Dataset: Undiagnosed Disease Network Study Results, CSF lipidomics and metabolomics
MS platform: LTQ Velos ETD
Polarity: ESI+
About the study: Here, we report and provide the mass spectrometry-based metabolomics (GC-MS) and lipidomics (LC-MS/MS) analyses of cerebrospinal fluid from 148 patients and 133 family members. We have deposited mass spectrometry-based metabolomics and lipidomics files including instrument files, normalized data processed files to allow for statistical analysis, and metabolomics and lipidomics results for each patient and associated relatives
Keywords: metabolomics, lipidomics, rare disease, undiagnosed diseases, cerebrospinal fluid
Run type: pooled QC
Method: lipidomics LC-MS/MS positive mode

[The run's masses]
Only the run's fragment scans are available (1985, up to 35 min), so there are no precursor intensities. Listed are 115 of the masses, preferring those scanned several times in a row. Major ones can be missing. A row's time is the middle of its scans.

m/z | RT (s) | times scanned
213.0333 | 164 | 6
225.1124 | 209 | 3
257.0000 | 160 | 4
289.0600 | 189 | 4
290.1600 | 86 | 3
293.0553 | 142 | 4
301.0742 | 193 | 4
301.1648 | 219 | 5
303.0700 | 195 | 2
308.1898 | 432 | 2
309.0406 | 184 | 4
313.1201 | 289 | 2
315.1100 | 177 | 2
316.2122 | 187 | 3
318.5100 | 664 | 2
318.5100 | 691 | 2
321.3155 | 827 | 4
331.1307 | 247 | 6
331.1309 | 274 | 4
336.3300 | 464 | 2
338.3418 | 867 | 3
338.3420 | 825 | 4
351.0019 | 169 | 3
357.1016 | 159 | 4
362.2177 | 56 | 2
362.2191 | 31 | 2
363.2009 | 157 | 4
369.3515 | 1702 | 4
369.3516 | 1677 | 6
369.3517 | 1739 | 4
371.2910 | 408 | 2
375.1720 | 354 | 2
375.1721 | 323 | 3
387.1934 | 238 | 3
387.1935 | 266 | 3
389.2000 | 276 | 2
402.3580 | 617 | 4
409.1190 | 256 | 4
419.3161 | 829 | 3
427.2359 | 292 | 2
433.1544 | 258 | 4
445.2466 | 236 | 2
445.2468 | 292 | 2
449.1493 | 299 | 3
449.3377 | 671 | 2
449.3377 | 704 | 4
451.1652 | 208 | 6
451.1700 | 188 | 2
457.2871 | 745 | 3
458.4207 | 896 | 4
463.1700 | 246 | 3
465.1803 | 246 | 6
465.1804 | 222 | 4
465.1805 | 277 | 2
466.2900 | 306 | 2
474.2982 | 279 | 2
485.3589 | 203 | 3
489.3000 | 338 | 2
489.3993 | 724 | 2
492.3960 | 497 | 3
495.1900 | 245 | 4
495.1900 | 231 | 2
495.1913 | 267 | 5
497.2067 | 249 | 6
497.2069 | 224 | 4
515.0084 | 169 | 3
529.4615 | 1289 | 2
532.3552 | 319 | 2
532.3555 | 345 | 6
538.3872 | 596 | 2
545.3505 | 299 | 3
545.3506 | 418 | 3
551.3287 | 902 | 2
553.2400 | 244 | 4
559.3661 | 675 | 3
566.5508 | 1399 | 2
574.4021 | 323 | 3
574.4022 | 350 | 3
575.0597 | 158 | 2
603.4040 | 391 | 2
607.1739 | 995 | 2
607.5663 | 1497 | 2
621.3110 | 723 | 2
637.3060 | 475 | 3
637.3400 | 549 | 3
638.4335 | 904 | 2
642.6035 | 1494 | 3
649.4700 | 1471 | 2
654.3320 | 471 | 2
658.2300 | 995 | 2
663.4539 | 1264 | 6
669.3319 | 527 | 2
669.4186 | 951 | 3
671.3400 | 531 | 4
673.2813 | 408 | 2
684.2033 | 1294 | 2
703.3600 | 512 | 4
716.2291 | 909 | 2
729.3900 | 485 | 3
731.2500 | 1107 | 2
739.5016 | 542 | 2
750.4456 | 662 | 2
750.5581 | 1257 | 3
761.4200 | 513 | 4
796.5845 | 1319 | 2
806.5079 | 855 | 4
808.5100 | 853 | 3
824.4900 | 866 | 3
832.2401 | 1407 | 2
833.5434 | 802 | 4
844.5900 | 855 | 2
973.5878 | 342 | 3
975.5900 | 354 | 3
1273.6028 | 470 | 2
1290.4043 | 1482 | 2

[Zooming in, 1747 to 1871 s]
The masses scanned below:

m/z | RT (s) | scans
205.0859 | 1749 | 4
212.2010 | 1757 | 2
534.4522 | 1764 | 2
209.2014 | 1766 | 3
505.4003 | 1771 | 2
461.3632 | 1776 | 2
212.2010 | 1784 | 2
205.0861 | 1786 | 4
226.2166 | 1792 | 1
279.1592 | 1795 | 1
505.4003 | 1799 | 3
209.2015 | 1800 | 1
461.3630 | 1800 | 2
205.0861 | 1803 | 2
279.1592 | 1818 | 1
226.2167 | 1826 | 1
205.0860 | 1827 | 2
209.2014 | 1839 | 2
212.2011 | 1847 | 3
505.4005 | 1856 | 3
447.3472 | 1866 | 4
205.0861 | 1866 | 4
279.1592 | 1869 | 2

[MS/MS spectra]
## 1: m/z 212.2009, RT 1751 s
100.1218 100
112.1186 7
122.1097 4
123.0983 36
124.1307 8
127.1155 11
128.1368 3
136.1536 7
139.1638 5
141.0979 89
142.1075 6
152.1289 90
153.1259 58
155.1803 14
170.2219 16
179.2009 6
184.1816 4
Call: Tentative composition C13H26NO+.

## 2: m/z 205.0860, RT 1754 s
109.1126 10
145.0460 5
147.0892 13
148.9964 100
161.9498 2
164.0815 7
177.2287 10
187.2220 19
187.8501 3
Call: Tentative composition C12H13O3+. A better scan would help confirm this. Much of the strong signal is not assigned to this ion.

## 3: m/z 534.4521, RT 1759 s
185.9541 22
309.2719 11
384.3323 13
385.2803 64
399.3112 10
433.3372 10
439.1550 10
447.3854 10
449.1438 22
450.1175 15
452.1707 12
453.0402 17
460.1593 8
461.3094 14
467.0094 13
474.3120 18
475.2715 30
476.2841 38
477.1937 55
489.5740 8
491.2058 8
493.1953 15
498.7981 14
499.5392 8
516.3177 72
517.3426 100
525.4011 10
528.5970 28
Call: Tentative composition C33H60NO4+. A better scan would help confirm this.

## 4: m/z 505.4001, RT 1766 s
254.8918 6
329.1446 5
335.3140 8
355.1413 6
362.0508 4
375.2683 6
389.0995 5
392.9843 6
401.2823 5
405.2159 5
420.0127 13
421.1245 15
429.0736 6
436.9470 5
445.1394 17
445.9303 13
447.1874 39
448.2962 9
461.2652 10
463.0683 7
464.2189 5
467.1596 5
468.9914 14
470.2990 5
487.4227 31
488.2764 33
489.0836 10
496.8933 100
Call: Tentative composition C30H53N2O4+. A better scan would help confirm this.

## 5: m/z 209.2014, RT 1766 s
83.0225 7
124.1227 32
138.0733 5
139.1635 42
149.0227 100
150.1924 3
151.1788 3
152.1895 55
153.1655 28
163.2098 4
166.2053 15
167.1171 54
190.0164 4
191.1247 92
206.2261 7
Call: Composition C13H25N2+; not identified further. A better scan would help confirm this.

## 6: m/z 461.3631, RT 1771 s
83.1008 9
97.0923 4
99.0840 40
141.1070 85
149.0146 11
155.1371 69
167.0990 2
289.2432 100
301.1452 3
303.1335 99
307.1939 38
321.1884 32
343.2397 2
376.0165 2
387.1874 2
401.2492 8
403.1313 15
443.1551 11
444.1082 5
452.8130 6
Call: Tentative composition C29H49O4+. A better scan would help confirm this. Much of the strong signal is not assigned to this ion.

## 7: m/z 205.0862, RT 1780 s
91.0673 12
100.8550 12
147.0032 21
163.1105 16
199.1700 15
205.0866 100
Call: Tentative composition C12H13O3+. A better scan would help confirm this.

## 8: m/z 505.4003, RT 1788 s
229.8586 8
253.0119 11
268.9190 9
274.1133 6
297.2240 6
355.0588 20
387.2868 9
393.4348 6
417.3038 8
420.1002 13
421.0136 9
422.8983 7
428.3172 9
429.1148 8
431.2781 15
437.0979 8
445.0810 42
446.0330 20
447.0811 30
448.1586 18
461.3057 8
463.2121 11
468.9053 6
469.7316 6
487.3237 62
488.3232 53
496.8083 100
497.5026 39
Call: Tentative composition C30H53N2O4+. A better scan would help confirm this.

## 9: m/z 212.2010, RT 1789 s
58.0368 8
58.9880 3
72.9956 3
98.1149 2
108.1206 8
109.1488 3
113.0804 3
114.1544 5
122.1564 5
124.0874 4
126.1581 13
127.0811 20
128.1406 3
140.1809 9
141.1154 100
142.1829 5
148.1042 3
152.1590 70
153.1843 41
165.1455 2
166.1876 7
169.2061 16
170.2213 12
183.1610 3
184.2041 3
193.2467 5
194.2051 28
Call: Tentative composition C13H26NO+.

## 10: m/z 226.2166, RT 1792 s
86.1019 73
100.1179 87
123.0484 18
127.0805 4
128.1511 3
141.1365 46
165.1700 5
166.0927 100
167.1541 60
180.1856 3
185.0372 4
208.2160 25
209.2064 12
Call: Tentative composition C14H28NO+. A better scan would help confirm this. Much of the strong signal is not assigned to this ion.

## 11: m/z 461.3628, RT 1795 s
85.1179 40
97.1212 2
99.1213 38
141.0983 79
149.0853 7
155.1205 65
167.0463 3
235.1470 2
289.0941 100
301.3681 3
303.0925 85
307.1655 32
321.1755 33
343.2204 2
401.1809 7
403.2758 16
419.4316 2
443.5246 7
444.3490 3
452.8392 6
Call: Tentative composition C29H49O4+. This ion alone may not settle the call. Much of the strong signal is not assigned to this ion.

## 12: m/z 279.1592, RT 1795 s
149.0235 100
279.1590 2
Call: Likely formula C16H22O4 ([M+H]+, ion C16H23O4+). Estimated probability 0.78.
Possible structures for C16H22O4 [M+H]+ (probability): 0.30 Dibutyl phthalate, CCCCOC(=O)c1ccccc1C(=O)OCCCC | 0.07 Diisobutyl phthalate, CC(C)COC(=O)c1ccccc1C(=O)OCC(C)C | 0.07 Octyl hydrogen phthalate, CCCCCCCCOC(=O)c1ccccc1C(=O)O | 0.56 none of these
Peak formulas, by exact mass: m/z 279.1590 precursor | m/z 149.0235 C8H5O3+

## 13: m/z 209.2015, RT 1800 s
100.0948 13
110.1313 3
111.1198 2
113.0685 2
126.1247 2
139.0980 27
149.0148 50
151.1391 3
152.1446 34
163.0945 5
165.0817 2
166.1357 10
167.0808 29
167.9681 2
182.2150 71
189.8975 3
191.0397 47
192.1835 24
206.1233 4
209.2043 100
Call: Reads as siloxane background ion. A better scan would help confirm this. Estimated probability 0.93.

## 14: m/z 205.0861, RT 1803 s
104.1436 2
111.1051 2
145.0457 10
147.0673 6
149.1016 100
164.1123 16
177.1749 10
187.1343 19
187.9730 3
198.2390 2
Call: Tentative composition C12H13O3+. A better scan would help confirm this. Much of the strong signal is not assigned to this ion.

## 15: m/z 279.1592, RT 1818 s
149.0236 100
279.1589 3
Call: Likely formula C16H22O4 ([M+H]+, ion C16H23O4+). Estimated probability 0.78.
Possible structures for C16H22O4 [M+H]+ (probability): 0.30 Dibutyl phthalate, CCCCOC(=O)c1ccccc1C(=O)OCCCC | 0.08 Diisobutyl phthalate, CC(C)COC(=O)c1ccccc1C(=O)OCC(C)C | 0.07 Octyl hydrogen phthalate, CCCCCCCCOC(=O)c1ccccc1C(=O)O | 0.55 none of these
Peak formulas, by exact mass: m/z 279.1589 precursor | m/z 149.0236 C8H5O3+

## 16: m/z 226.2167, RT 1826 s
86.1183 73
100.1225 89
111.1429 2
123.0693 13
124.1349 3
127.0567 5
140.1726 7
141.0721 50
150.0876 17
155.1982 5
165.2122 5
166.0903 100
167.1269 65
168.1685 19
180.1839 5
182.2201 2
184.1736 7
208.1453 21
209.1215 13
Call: Tentative composition C14H28NO+. A better scan would help confirm this. Much of the strong signal is not assigned to this ion.

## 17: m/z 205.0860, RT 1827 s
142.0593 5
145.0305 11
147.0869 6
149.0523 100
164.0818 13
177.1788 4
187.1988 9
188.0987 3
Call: Composition C12H13O3+; not identified further. A better scan would help confirm this. Much of the strong signal is not assigned to this ion.

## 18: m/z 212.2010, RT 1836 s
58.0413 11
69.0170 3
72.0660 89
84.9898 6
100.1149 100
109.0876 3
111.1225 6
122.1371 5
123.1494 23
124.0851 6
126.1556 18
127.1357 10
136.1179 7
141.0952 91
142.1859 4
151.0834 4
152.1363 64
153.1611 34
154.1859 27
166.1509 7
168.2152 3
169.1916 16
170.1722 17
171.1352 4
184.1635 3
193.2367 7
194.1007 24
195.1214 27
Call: Tentative composition C13H26NO+. Much of the strong signal is not assigned to this ion.

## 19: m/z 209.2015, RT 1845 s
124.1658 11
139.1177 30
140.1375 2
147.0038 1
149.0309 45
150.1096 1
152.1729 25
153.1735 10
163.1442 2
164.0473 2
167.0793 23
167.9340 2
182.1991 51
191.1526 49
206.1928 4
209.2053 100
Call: Composition C13H25N2+; not identified further. A better scan would help confirm this.

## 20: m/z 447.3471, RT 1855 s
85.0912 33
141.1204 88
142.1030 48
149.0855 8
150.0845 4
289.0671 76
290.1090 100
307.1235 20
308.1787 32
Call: Tentative composition C28H47O4+. A better scan would help confirm this. Much of the strong signal is not assigned to this ion.

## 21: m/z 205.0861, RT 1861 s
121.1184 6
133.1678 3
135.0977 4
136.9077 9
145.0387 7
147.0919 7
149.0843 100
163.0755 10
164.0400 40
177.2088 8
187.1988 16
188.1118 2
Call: Tentative composition C12H13O3+. A better scan would help confirm this. Much of the strong signal is not assigned to this ion.

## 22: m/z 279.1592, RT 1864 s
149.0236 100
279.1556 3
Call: Likely formula C16H22O4 ([M+H]+, ion C16H23O4+). Estimated probability 0.84. Class: Benzene and substituted derivatives.
Peak formulas, by exact mass: m/z 149.0236 C8H5O3+

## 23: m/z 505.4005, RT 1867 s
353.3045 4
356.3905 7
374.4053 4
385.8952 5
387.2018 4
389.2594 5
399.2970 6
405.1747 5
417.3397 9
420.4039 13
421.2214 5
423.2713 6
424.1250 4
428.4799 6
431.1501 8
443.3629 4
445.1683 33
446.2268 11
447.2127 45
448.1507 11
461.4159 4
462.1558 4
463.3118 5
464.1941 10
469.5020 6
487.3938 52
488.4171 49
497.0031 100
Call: Tentative composition C30H53N2O4+. A better scan would help confirm this.

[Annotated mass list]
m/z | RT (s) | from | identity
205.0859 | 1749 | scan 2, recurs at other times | tentatively C12H13O3+ (the spectrum may be mixed) (perhaps background, or a peak's tail)
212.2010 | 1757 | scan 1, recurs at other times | tentatively C13H26NO+ (perhaps background, or a peak's tail)
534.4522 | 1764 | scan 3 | tentatively C33H60NO4+
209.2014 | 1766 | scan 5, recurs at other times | probably C13H25N2+ (perhaps background, or a peak's tail)
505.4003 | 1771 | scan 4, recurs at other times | tentatively C30H53N2O4+ (perhaps background, or a peak's tail)
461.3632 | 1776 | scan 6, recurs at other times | tentatively C29H49O4+ (the spectrum may be mixed) (perhaps background, or a peak's tail)
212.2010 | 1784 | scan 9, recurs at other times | tentatively C13H26NO+ (perhaps background, or a peak's tail)
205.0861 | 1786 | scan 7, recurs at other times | tentatively C12H13O3+ (perhaps background, or a peak's tail)
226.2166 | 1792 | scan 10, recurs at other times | tentatively C14H28NO+ (the spectrum may be mixed) (perhaps background, or a peak's tail)
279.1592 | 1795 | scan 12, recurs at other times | probably C16H22O4 [M+H]+ (perhaps background, or a peak's tail)
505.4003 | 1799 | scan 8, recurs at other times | tentatively C30H53N2O4+ (perhaps background, or a peak's tail)
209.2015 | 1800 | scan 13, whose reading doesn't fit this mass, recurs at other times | no label (perhaps background, or a peak's tail)
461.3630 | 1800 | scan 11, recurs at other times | tentatively C29H49O4+ (the spectrum may be mixed) (perhaps background, or a peak's tail)
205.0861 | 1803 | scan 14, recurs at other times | tentatively C12H13O3+ (the spectrum may be mixed) (perhaps background, or a peak's tail)
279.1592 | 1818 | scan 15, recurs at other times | probably C16H22O4 [M+H]+ (perhaps background, or a peak's tail)
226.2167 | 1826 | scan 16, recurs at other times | tentatively C14H28NO+ (the spectrum may be mixed) (perhaps background, or a peak's tail)
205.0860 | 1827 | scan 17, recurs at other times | probably C12H13O3+ (the spectrum may be mixed) (perhaps background, or a peak's tail)
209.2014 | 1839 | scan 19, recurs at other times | probably C13H25N2+ (perhaps background, or a peak's tail)
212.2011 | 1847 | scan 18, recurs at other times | tentatively C13H26NO+ (the spectrum may be mixed) (perhaps background, or a peak's tail)
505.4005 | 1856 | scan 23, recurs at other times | tentatively C30H53N2O4+ (perhaps background, or a peak's tail)
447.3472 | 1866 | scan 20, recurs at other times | tentatively C28H47O4+ (the spectrum may be mixed) (perhaps background, or a peak's tail)
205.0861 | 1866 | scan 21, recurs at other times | tentatively C12H13O3+ (the spectrum may be mixed) (perhaps background, or a peak's tail)
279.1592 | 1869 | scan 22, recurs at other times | probably C16H22O4 [M+H]+ (perhaps background, or a peak's tail)